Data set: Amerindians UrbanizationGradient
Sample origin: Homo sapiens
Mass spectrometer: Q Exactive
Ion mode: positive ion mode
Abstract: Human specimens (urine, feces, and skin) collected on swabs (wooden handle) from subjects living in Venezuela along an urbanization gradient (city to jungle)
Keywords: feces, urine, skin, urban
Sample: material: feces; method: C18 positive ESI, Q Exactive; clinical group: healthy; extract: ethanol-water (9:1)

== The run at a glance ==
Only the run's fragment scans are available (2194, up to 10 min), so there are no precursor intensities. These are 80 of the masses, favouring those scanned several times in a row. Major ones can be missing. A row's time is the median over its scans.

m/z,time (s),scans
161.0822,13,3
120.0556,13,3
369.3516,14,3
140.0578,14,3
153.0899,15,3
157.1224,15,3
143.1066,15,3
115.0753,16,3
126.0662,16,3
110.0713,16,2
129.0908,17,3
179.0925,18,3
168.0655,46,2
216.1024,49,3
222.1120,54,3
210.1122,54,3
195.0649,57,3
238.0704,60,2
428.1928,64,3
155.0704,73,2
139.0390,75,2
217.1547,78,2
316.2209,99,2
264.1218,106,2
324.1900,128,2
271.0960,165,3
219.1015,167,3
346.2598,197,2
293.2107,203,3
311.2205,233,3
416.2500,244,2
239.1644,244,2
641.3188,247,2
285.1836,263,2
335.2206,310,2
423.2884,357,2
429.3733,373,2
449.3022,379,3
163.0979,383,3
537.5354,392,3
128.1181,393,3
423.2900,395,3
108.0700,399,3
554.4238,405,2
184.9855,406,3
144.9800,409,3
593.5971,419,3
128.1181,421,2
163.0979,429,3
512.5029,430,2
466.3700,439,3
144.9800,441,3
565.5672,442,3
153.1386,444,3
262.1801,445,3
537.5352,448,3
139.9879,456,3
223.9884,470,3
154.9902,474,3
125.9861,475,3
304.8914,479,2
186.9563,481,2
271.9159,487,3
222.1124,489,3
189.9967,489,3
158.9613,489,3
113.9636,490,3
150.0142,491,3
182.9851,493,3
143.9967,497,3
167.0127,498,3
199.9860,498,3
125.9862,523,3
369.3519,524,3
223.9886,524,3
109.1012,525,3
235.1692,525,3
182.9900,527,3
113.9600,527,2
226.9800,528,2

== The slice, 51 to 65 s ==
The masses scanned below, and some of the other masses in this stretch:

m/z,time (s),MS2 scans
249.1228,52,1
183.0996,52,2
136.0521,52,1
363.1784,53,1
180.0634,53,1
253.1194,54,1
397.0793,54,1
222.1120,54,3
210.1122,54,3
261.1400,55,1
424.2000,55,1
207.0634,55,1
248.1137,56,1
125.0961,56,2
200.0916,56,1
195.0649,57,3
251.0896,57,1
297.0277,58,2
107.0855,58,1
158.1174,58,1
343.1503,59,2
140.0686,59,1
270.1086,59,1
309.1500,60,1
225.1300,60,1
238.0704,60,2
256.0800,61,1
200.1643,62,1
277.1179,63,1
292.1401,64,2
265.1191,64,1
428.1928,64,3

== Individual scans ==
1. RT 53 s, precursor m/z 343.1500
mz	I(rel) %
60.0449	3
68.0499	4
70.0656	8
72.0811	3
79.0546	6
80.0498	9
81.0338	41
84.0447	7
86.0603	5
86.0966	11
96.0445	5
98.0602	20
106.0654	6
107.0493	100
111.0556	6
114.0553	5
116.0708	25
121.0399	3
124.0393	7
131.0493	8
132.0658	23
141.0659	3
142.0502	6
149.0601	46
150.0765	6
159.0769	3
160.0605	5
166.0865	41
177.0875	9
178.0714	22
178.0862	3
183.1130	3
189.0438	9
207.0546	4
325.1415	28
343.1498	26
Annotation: Tentatively Pyloricidin D, NC(CO)C(O)C(O)C(O)C(=O)NC(CC(=O)O)c1ccccc1 (C15H22N2O7, [M+H]+). (p = 0.65).
Possible structures for C15H22N2O7 [M+H]+ (probability):
  Pyloricidin D, NC(CO)C(O)C(O)C(O)C(=O)NC(CC(=O)O)c1ccccc1 0.65
  none of these 0.35
Peak assignments:
  70.0656 C4H8N+
  79.0546 C6H7+
  80.0498 C5H6N+
  81.0338 C5H5O+
  84.0447 C4H6NO+
  86.0603 C4H8NO+
  86.0966 C5H12N+
  96.0445 C5H6NO+
  98.0602 C5H8NO+
  106.0654 C7H8N+
  107.0493 C7H7O+
  111.0556 C5H7N2O+
  114.0553 C5H8NO2+
  116.0708 C5H10NO2+
  124.0393 C6H6NO2+
  131.0493 C9H7O+
  132.0658 C5H10NO3+
  142.0502 C6H8NO3+
  149.0601 C9H9O2+ (loss of C6H14N2O5)
  150.0765 C5H12NO4+ (loss of C10H11NO3)
  160.0605 C6H10NO4+ (loss of C9H13NO3)
  166.0865 C9H12NO2+ (loss of C6H11NO5)
  177.0875 C6H13N2O4+ (loss of C9H10O3)
  178.0714 C6H12NO5+ (loss of C9H11NO2)
  325.1415 C15H21N2O6+ (loss of H2O)
  343.1498 precursor

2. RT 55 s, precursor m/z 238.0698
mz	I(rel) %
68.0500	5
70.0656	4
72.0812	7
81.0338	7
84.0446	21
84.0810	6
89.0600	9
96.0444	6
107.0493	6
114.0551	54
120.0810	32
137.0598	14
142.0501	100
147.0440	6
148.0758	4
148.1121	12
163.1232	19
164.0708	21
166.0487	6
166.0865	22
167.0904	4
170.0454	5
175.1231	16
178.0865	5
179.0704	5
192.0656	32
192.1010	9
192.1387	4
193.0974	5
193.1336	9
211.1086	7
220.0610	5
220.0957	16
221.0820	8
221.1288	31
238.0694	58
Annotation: Mass differences fit CH2O2 to 192.0656. Candidate ion formulas, none certain: C11H12NO5+, score 0.79. If right, neutral C11H11NO5, [M+H]+. Under C11H12NO5+: fragments: 220.0610 C11H10NO4+, 192.0656 C10H10NO3+, 179.0704 C10H11O3+, 170.0454 C7H8NO4+, 166.0865 C9H12NO2+, 164.0708 C9H10NO2+, 148.0758 C9H10NO+, 147.0440 C9H7O2+, 142.0501 C6H8NO3+, 137.0598 C8H9O2+, 120.0810 C8H10N+, 114.0551 C5H8NO2+, 107.0493 C7H7O+, 96.0444 C5H6NO+, 84.0446 C4H6NO+, 81.0338 C5H5O+, 70.0656 C4H8N+, 68.0500 C4H6N+.

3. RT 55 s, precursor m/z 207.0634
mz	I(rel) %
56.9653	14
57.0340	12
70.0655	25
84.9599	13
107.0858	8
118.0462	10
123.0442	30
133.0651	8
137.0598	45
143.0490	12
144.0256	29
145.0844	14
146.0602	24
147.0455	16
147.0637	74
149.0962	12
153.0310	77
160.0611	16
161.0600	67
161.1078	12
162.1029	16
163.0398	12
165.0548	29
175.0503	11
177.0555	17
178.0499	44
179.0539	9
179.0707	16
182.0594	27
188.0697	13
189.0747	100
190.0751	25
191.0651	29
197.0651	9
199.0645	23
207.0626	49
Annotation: Mass differences fit 3 H2O to 153.0310. Small ions: 107.0858 C8H11+, 70.0655 C4H8N+, 57.0340 C3H5O+. Often a marker: 70.0655 (proline immonium); isomers are possible.

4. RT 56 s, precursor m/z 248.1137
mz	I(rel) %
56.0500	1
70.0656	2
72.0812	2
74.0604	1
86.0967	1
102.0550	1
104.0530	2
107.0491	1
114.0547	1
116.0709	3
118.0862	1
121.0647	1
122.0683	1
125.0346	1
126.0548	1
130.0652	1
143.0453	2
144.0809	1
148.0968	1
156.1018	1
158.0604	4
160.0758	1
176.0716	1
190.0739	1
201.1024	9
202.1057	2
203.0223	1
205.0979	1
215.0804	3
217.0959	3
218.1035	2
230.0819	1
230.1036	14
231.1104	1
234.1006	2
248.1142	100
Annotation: Mass differences fit H2O to 230.1036, CH2O to 218.1035, C5H8O4 to 116.0709, C6H8O6 to 72.0812. Small ions: 148.0968 C6H14NO3+, 118.0862 C5H12NO2+, 116.0709 C5H10NO2+, 114.0547 C5H8NO2+, 102.0550 C4H8NO2+, 86.0967 C5H12N+, 72.0812 C4H10N+, 70.0656 C4H8N+, 56.0500 C3H6N+.

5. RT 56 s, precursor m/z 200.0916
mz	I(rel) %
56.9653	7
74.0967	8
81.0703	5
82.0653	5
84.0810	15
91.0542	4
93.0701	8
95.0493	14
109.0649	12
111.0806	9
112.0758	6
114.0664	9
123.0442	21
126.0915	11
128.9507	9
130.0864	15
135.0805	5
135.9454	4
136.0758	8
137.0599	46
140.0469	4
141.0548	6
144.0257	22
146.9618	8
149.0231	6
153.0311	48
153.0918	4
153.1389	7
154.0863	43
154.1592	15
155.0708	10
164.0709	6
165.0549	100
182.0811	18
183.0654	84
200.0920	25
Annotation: Ion formula C9H14NO4+; adduct and structure open. (p = 0.99).
Peak assignments:
  81.0703 C6H9+ (loss of C3H5NO4)
  82.0653 C5H8N+ (loss of C4H6O4)
  84.0810 C5H10N+ (loss of C4H4O4)
  91.0542 C7H7+ (loss of C2H7NO4)
  93.0701 C7H9+ (loss of C2H5NO4)
  95.0493 C6H7O+ (loss of C3H7NO3)
  109.0649 C7H9O+ (loss of C2H5NO3)
  111.0806 C7H11O+ (loss of C2H3NO3)
  112.0758 C6H10NO+ (loss of C3H4O3)
  123.0442 C7H7O2+ (loss of C2H7NO2)
  126.0915 C7H12NO+ (loss of C2H2O3)
  130.0864 C6H12NO2+ (loss of C3H2O2)
  136.0758 C8H10NO+ (loss of CH2O2 + H2O)
  137.0599 C8H9O2+ (loss of CH5NO2)
  141.0548 C7H9O3+ (loss of C2H5NO)
  154.0863 C8H12NO2+ (loss of CH2O2)
  155.0708 C8H11O3+ (loss of CH3NO)
  164.0709 C9H10NO2+ (loss of 2 H2O)
  165.0549 C9H9O3+ (loss of H2O + NH3)
  182.0811 C9H12NO3+ (loss of H2O)
  183.0654 C9H11O4+ (loss of NH3)
  200.0920 precursor

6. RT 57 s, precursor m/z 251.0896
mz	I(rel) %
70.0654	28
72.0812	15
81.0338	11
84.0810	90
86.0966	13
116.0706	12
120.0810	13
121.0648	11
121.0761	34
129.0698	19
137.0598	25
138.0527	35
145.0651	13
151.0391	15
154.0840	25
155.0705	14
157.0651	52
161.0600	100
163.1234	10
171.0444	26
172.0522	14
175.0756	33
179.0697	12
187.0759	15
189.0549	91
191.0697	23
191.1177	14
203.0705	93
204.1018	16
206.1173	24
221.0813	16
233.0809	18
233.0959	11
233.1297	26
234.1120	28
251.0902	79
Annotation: Mass differences fit C2H4O2 to 191.0697. Small ions: 129.0698 C10H9+, 121.0761 C7H9N2+, 120.0810 C8H10N+, 116.0706 C5H10NO2+, 86.0966 C5H12N+, 84.0810 C5H10N+, 81.0338 C5H5O+, 72.0812 C4H10N+, 70.0654 C4H8N+. Often a marker: 84.0810 (lysine or pipecolate immonium), 70.0654 (proline immonium); isomers are possible. Candidate ion formulas, none certain: C7H16N4O4P+, score 0.39.

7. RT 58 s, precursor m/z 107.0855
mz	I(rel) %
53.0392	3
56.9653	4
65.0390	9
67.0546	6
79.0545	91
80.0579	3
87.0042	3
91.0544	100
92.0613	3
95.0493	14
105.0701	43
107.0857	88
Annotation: Ion formula C8H11+; adduct and structure open. (p = 1.00).
Peak assignments:
  65.0390 C5H5+ (loss of C3H6)
  67.0546 C5H7+ (loss of C3H4)
  79.0545 C6H7+ (loss of C2H4)
  91.0544 C7H7+ (loss of CH4)
  107.0857 precursor

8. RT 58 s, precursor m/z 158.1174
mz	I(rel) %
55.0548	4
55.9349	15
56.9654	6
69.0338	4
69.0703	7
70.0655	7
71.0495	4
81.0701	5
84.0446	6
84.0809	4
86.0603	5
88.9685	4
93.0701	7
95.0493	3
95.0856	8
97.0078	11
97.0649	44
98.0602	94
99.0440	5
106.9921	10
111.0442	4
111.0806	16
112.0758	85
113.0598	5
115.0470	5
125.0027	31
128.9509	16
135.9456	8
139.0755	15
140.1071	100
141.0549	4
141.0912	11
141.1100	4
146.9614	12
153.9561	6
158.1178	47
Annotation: Ion formula C8H16NO2+; adduct and structure open. (p = 0.99).
Peak assignments:
  55.0548 C4H7+ (loss of C4H9NO2)
  69.0338 C4H5O+ (loss of C4H11NO)
  69.0703 C5H9+ (loss of C3H7NO2)
  70.0655 C4H8N+ (loss of C4H8O2)
  71.0495 C4H7O+ (loss of C4H9NO)
  81.0701 C6H9+ (loss of C2H7NO2)
  84.0446 C4H6NO+ (loss of C4H10O)
  86.0603 C4H8NO+ (loss of C4H8O)
  93.0701 C7H9+
  95.0856 C7H11+ (loss of CH5NO2)
  97.0649 C6H9O+ (loss of C2H7NO)
  98.0602 C5H8NO+ (loss of C3H8O)
  99.0440 C5H7O2+ (loss of C3H9N)
  111.0806 C7H11O+ (loss of CH5NO)
  112.0758 C6H10NO+ (loss of C2H6O)
  113.0598 C6H9O2+ (loss of C2H7N)
  140.1071 C8H14NO+ (loss of H2O)
  141.0912 C8H13O2+ (loss of NH3)
  158.1178 precursor

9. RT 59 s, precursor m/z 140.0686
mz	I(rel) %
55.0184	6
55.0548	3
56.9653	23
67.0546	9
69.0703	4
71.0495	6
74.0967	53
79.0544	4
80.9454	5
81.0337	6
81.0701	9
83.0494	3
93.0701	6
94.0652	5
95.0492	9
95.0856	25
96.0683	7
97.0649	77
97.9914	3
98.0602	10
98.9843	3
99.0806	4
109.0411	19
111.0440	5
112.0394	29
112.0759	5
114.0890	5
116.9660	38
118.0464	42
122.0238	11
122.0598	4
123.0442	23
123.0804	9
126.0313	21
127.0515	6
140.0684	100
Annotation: Tentative composition C5H11NNaO2+. May be an in-source fragment. Some main peaks are unassigned, so the spectrum may be mixed.

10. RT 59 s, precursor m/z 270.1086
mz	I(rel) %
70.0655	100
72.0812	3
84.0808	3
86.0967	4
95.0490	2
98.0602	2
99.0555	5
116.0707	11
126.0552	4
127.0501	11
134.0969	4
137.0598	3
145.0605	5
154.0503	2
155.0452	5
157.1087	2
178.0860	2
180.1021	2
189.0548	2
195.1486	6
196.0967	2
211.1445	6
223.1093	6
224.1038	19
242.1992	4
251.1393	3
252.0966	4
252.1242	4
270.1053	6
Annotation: C11H16N3O5+; most likely C11H15N3O5 as [M+H]+. No structure assigned. (p = 0.93). Class: Carboxylic acids and derivatives.
Possible structures for C11H15N3O5 [M+H]+ (probability):
  CN1CC(=O)N(CC(=O)N2CCCC2C(=O)O)C1=O 0.47
  none of these 0.53
Peak assignments:
  70.0655 C4H8N+
  99.0555 C4H7N2O+ (loss of C7H9NO4)
  116.0707 C5H10NO2+ (loss of C6H6N2O3)
  126.0552 C6H8NO2+ (loss of C5H8N2O3)
  127.0501 C5H7N2O2+ (loss of C6H9NO3)
  134.0969 C9H12N+ (loss of C2H4N2O5)
  145.0605 C5H9N2O3+ (loss of C6H7NO2)
  155.0452 C6H7N2O3+ (loss of C5H9NO2)
  224.1038 C10H14N3O3+ (loss of CH2O2)

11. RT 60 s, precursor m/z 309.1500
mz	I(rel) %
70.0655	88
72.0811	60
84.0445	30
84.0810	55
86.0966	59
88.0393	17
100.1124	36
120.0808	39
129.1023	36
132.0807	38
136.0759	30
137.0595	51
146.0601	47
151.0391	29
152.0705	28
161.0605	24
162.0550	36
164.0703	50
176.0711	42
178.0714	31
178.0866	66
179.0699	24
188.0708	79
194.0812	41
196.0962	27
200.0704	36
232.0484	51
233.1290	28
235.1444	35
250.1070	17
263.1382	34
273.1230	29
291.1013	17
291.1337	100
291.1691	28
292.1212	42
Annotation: Small ions: 100.1124 C6H14N+, 88.0393 C3H6NO2+, 86.0966 C5H12N+, 84.0810 C5H10N+, 84.0445 C4H6NO+, 72.0811 C4H10N+, 70.0655 C4H8N+. Often a marker: 86.0966 (leucine or isoleucine immonium), 84.0810 (lysine or pipecolate immonium), 84.0445 (glutamate or glutamine fragment); isomers are possible.

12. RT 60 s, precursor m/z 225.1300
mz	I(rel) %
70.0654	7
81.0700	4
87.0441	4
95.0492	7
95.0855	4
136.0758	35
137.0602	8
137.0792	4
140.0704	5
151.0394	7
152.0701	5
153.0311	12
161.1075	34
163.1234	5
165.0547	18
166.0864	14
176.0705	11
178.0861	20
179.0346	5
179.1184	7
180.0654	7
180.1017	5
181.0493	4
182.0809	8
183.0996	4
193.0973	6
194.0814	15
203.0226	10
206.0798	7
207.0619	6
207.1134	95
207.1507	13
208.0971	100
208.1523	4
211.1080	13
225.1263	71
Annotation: Not annotated.

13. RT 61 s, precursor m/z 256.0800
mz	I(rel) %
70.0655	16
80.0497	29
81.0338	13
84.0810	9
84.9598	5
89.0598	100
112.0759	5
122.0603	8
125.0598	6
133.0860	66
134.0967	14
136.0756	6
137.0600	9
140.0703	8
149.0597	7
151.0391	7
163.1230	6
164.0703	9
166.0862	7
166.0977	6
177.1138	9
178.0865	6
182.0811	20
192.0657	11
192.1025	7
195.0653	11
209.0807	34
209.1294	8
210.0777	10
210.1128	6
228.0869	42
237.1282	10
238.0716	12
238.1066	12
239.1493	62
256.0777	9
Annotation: Small ions: 122.0603 C7H8NO+, 89.0598 C4H9O2+, 84.0810 C5H10N+, 81.0338 C5H5O+, 80.0497 C5H6N+, 70.0655 C4H8N+. Often a marker: 89.0598 (polyethylene glycol unit), 70.0655 (proline immonium); isomers are possible.

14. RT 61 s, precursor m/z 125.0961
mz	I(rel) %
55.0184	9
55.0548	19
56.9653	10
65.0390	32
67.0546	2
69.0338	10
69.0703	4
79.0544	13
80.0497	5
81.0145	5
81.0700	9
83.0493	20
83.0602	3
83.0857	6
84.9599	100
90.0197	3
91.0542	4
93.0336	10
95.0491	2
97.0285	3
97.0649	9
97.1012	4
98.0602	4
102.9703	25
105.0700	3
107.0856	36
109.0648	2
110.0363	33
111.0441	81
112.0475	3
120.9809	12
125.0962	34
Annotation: Tentative composition C8H13O+. May be an in-source fragment. Some main peaks are unassigned, so the spectrum may be mixed.

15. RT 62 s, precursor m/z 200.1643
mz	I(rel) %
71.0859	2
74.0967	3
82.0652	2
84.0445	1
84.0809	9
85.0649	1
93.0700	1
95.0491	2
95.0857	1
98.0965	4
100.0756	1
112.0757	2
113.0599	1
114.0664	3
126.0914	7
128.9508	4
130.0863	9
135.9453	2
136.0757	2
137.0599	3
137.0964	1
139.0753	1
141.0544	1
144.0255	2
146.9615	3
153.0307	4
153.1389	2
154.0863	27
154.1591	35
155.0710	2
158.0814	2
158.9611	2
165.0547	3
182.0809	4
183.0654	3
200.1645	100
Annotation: C11H22NO2+; most likely C11H21NO2 as [M+H]+. No structure assigned. (p = 0.95). Class: Carboxylic acids and derivatives.
Possible structures for C11H21NO2 [M+H]+ (probability):
  CCCC(C)NC1(C(=O)O)CCCC1 0.11
  1-(2-methylbutylamino)cyclopentane-1-carboxylic acid, CCC(C)CNC1(C(=O)O)CCCC1 0.05
  1-(pentylamino)cyclopentane-1-carboxylic acid, CCCCCNC1(C(=O)O)CCCC1 0.04
  1-(3-methylbutylamino)cyclopentane-1-carboxylic acid, CC(C)CCNC1(C(=O)O)CCCC1 0.03
  none of these 0.77
Peak assignments:
  71.0859 C5H11+ (loss of C6H11NO2)
  74.0967 C4H12N+ (loss of C7H10O2)
  82.0652 C5H8N+ (loss of C6H14O2)
  84.0809 C5H10N+ (loss of C6H12O2)
  93.0700 C7H9+
  95.0491 C6H7O+
  98.0965 C6H12N+ (loss of C5H10O2)
  112.0757 C6H10NO+ (loss of C5H12O)
  126.0914 C7H12NO+ (loss of C4H10O)
  130.0863 C6H12NO2+ (loss of C5H10)
  154.1591 C10H20N+ (loss of CH2O2)
  200.1645 precursor

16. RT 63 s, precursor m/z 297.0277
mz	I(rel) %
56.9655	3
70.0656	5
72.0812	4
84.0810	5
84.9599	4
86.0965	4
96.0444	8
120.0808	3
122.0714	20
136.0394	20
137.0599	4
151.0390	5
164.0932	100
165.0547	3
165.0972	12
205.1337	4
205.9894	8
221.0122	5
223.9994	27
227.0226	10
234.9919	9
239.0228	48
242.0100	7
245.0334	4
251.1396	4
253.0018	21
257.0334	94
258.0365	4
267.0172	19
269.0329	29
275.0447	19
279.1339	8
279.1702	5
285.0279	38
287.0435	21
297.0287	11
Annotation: Mass differences fit CO to 269.0329, CH2O to 267.0172. Small ions: 70.0656 C4H8N+.

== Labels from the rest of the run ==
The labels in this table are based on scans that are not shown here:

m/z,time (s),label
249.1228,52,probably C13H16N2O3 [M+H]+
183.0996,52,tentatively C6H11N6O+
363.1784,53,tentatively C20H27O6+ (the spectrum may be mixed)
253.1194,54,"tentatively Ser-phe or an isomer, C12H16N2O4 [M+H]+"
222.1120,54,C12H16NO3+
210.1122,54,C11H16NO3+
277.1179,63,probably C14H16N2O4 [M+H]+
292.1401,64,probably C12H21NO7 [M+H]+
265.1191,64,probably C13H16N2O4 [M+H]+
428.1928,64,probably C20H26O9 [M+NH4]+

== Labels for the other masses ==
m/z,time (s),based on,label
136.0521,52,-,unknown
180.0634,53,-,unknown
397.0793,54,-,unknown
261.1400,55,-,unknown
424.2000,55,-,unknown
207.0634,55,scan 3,unknown
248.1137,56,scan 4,unknown
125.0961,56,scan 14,tentatively C8H13O+ (the spectrum may be mixed)
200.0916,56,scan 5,C9H14NO4+
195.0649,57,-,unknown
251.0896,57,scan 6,unknown
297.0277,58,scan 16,unknown
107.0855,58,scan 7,C8H11+
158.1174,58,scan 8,C8H16NO2+
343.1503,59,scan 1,"tentatively Pyloricidin D, C15H22N2O7 [M+H]+"
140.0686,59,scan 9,tentatively C5H11NNaO2+ (the spectrum may be mixed)
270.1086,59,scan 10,probably C11H15N3O5 [M+H]+
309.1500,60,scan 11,unknown
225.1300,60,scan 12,unknown
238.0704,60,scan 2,unknown
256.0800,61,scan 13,unknown
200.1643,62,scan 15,probably C11H21NO2 [M+H]+